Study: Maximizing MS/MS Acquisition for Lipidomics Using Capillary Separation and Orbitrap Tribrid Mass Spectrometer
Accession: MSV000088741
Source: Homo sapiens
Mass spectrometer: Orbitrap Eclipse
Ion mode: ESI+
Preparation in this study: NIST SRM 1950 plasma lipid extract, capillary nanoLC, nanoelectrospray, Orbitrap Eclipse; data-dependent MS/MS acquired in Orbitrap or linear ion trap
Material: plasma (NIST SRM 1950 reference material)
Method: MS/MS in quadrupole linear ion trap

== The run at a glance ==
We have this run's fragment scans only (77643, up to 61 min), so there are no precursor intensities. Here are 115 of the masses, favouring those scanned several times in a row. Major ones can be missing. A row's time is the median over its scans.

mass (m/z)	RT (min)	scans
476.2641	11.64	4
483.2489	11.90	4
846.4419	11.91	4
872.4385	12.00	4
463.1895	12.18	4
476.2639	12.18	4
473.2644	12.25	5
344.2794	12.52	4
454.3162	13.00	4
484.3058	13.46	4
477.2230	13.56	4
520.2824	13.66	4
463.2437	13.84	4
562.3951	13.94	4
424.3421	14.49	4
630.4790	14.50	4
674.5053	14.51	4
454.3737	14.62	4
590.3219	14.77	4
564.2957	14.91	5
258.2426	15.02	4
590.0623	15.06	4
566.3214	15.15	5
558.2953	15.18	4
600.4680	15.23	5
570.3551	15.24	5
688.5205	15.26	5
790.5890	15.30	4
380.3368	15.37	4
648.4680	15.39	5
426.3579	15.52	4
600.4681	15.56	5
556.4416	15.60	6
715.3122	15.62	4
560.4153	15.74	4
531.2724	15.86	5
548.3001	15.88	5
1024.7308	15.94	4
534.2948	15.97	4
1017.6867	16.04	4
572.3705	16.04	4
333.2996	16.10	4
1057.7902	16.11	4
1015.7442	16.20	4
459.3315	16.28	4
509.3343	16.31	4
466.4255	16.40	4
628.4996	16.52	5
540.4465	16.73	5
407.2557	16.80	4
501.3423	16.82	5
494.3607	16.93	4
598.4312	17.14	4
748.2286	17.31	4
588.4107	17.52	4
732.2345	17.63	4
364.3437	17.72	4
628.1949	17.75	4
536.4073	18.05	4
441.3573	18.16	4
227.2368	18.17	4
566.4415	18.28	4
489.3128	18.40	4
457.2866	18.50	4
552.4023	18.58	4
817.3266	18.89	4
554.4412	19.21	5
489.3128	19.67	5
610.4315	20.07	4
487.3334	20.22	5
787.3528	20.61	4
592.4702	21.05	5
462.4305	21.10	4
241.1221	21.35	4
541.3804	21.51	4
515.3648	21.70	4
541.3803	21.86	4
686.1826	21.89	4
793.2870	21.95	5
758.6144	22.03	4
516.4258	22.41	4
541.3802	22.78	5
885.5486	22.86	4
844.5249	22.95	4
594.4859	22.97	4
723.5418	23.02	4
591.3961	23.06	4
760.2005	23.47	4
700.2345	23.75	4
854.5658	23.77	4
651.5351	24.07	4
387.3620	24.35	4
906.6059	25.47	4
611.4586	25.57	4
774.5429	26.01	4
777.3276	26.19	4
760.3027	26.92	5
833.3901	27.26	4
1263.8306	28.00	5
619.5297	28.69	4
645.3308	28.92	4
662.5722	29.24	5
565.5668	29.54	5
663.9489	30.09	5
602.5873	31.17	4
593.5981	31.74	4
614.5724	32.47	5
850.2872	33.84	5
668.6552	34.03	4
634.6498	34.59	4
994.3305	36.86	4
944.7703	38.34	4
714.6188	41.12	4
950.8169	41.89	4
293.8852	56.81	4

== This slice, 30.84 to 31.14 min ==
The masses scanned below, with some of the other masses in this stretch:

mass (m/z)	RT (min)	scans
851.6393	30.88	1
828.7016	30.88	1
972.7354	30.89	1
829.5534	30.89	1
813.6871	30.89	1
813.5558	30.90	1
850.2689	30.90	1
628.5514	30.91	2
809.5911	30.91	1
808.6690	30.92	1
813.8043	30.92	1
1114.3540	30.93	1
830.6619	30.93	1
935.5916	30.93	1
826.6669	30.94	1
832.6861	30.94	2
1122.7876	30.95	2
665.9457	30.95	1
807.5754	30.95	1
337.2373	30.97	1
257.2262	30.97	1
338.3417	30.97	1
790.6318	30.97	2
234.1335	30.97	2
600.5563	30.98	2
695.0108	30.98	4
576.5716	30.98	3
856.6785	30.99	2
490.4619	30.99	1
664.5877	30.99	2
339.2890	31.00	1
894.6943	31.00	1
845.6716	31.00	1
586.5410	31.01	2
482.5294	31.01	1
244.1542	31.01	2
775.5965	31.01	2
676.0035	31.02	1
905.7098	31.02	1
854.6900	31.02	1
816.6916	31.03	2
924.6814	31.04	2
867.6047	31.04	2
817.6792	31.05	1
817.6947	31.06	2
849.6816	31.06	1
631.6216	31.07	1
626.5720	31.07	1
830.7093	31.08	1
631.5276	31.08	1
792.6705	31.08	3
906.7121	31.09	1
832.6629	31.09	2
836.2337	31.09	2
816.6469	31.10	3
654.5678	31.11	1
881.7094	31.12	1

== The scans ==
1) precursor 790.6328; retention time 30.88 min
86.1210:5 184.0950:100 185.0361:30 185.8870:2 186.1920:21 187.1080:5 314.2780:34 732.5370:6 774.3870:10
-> The ion is C44H89NO8P+.

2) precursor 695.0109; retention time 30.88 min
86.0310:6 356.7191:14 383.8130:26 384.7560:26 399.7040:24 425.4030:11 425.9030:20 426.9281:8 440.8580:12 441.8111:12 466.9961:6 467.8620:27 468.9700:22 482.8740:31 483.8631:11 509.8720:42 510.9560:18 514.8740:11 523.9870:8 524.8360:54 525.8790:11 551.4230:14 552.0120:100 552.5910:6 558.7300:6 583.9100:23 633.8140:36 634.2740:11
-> Reads as inorganic or metal-containing ion. Estimated probability 0.65.

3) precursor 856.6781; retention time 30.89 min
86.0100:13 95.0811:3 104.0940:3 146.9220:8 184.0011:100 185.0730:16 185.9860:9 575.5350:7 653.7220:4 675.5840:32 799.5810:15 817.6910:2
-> Tentative composition C49H95NO8P+.

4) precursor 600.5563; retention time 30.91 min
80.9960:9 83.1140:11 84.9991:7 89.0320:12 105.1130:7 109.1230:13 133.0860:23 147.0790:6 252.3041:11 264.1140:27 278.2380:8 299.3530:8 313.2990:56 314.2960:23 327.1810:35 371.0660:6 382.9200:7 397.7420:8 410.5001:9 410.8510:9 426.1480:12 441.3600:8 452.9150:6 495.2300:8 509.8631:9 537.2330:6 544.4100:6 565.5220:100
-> Tentative composition C36H74NO5+.

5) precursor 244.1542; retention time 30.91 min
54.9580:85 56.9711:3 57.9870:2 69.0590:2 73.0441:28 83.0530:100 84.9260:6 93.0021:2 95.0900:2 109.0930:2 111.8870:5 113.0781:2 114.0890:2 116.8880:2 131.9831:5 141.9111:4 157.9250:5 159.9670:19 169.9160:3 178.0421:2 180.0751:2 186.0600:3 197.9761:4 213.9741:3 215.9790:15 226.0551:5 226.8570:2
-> Tentative composition C12H22NO4+. Much of the strong signal is not assigned to this ion.

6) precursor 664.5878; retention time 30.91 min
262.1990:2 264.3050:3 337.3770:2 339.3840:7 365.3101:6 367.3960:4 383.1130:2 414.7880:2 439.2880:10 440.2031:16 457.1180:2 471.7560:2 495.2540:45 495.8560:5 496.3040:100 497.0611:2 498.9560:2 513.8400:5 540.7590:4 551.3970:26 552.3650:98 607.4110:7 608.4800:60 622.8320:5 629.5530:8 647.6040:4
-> Tentative composition C41H78NO5+. Much of the strong signal is not assigned to this ion.

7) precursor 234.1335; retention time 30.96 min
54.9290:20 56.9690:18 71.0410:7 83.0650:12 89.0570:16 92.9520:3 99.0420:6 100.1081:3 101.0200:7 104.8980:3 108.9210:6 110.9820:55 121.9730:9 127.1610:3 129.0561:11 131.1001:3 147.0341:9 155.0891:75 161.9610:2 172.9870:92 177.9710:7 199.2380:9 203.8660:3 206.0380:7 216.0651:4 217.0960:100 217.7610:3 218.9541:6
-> Tentative composition C10H20NO5+. A better scan would help confirm this. Much of the strong signal is not assigned to this ion.

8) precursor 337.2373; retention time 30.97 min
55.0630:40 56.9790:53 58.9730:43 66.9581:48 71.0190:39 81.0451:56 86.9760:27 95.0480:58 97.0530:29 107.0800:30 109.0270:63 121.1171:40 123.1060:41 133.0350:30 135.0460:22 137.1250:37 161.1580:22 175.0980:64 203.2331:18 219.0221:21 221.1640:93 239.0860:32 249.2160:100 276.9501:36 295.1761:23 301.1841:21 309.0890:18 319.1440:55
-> Tentative composition C20H33O4+. Much of the strong signal is not assigned to this ion.

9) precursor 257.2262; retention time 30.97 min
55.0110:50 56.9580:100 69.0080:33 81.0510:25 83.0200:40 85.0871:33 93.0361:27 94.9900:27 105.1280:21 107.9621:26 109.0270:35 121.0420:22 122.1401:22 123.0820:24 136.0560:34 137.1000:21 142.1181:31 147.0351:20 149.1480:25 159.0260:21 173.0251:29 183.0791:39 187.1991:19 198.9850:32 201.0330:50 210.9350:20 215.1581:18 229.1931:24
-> Losses from the precursor: C2H4 to 229.1931.

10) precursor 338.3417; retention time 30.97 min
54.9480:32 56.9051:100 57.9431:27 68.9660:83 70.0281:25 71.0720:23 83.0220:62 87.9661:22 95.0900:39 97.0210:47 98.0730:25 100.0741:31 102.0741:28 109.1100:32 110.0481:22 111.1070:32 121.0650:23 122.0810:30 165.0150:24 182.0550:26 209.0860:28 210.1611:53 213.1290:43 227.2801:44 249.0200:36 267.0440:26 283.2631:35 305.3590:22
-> No annotation.

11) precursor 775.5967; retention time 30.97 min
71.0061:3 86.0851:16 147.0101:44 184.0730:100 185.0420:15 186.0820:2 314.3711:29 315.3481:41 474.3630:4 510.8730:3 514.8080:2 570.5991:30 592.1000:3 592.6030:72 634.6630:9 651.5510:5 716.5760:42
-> Lipid PC 34:2 (C42H80NO8P, [M+NH4]+); chains and positions are not fixed. Estimated probability 1.00.
Peak formulas, by exact mass: 184.0730 C5H15NO4P+ | 592.6030 C39H78NO2+

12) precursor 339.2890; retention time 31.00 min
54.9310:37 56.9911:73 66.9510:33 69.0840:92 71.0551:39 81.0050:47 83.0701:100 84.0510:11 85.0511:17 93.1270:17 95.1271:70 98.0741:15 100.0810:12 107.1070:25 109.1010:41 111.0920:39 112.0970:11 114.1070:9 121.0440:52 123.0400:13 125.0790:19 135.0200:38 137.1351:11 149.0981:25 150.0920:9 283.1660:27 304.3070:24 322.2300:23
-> Not annotated.

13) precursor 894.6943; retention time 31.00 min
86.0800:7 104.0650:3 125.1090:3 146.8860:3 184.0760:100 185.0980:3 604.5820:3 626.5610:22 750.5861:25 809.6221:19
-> Likely the lipid PC 44:4 (C52H96NO8P, [M+H]+). Estimated probability 0.74.
Peak formulas, by exact mass: 184.0760 C12H10NO+ | 626.5610 C38H77NO3P+

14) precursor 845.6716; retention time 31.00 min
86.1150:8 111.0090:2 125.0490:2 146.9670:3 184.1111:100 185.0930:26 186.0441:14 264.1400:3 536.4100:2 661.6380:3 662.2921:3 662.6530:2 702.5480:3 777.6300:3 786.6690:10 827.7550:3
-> Tentative composition C47H94N2O8P+. This ion alone may not settle the call. Estimated probability 0.58.
Peak formulas, by exact mass: 184.1111 C13H14N+ | 185.0930 C6H18O4P+ | 186.0441 C8H11O3P+• | 786.6690 C46H93NO6P+ loss of CHNO2

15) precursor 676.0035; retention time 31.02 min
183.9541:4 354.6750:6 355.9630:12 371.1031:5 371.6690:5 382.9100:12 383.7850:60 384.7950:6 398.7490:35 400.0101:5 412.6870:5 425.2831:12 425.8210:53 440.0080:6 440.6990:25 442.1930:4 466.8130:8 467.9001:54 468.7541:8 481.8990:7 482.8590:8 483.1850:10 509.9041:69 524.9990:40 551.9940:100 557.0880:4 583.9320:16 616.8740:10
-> Reads as inorganic or metal-containing ion. Estimated probability 0.65.

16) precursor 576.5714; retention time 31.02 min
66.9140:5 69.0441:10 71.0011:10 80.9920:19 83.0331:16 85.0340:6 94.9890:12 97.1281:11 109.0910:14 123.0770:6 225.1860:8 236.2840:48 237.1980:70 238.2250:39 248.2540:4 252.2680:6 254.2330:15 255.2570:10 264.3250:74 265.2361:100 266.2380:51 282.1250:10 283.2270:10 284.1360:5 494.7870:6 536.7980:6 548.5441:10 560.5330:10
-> Tentative composition C38H74NO2+. A better scan would help confirm this. Much of the strong signal is not assigned to this ion.

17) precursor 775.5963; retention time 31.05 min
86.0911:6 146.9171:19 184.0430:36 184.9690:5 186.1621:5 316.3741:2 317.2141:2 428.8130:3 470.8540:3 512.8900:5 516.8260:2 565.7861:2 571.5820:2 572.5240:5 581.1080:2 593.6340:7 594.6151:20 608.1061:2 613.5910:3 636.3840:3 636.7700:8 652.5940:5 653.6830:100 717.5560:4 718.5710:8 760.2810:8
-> Tentative composition C42H84N2O8P+. Much of the strong signal is not assigned to this ion.

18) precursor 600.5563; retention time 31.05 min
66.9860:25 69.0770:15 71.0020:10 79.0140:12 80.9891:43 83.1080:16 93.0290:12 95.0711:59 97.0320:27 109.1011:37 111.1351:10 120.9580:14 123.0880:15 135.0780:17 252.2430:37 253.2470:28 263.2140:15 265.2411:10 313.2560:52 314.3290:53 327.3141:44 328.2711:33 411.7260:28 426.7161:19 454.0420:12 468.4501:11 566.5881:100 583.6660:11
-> Tentative composition C36H74NO5+. Much of the strong signal is not assigned to this ion.

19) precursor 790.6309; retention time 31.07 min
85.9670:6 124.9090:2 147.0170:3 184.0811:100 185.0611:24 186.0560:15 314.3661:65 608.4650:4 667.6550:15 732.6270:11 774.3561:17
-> Tentative composition C44H89NO8P+.

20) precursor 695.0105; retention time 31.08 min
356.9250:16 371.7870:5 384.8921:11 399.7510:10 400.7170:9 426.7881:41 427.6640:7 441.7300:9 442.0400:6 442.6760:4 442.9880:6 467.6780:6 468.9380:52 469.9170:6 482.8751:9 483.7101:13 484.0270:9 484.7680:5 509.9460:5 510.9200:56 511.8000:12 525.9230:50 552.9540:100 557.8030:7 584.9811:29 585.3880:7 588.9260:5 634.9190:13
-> Reads as inorganic or metal-containing ion. Estimated probability 0.65.

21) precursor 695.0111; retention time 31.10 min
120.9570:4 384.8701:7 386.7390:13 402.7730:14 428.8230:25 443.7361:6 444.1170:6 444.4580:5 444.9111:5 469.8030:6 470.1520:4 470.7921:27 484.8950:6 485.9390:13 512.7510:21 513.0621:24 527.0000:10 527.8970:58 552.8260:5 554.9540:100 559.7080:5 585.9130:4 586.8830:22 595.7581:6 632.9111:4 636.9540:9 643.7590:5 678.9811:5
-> Reads as inorganic or metal-containing ion. Estimated probability 0.65.

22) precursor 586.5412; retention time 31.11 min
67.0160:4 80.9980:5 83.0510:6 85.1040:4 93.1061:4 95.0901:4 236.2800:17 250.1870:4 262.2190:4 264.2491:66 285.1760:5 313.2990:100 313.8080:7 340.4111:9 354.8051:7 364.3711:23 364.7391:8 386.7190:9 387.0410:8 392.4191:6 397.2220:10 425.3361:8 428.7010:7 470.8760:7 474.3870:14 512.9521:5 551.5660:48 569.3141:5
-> Tentative composition C35H72NO5+.

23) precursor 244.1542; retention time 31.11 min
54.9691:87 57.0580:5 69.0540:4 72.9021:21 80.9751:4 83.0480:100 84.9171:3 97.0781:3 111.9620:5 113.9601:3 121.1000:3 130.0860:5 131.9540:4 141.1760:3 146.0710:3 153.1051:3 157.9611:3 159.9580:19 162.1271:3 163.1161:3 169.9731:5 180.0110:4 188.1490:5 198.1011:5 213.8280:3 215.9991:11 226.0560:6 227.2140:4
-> Tentative composition C12H22NO4+. Much of the strong signal is not assigned to this ion.

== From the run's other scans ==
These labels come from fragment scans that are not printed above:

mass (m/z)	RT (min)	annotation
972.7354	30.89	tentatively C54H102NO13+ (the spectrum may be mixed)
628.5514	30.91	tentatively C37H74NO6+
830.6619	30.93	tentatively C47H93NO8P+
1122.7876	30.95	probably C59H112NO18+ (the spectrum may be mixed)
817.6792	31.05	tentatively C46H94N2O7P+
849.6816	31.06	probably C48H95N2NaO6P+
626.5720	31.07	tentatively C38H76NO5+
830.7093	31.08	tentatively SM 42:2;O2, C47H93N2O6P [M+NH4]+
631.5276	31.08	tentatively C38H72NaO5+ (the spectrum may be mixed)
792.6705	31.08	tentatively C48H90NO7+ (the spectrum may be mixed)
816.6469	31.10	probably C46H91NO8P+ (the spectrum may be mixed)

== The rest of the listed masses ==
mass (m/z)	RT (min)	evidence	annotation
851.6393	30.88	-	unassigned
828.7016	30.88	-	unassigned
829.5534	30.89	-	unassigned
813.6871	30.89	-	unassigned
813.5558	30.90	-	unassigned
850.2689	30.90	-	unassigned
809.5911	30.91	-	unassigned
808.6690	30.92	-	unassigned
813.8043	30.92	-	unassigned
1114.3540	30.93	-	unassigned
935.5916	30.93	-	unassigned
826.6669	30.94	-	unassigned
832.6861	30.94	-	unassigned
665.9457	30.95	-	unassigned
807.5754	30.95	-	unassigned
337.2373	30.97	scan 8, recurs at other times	tentatively C20H33O4+ (the spectrum may be mixed) (perhaps background, or a peak's tail)
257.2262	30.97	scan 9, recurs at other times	unassigned (perhaps background, or a peak's tail)
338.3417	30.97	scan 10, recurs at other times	unassigned (perhaps background, or a peak's tail)
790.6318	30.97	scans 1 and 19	probably C44H89NO8P+
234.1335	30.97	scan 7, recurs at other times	tentatively C10H20NO5+ (the spectrum may be mixed) (perhaps background, or a peak's tail)
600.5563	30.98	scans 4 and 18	tentatively C36H74NO5+
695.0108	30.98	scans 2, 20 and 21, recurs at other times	probably an inorganic or metal-containing ion (perhaps background, or a peak's tail)
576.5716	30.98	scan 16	tentatively C38H74NO2+ (the spectrum may be mixed)
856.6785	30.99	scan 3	tentatively C49H95NO8P+
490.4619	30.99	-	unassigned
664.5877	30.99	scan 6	tentatively C41H78NO5+ (the spectrum may be mixed)
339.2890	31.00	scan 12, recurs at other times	unassigned (perhaps background, or a peak's tail)
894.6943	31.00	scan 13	likely PC 44:4, C52H96NO8P [M+H]+
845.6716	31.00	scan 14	tentatively C47H94N2O8P+
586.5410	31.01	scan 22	tentatively C35H72NO5+
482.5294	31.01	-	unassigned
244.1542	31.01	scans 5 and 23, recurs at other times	tentatively C12H22NO4+ (the spectrum may be mixed) (perhaps background, or a peak's tail)
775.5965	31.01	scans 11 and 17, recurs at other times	PC 34:2, C42H80NO8P [M+NH4]+ (perhaps background, or a peak's tail)
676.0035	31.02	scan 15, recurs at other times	probably an inorganic or metal-containing ion (perhaps background, or a peak's tail)
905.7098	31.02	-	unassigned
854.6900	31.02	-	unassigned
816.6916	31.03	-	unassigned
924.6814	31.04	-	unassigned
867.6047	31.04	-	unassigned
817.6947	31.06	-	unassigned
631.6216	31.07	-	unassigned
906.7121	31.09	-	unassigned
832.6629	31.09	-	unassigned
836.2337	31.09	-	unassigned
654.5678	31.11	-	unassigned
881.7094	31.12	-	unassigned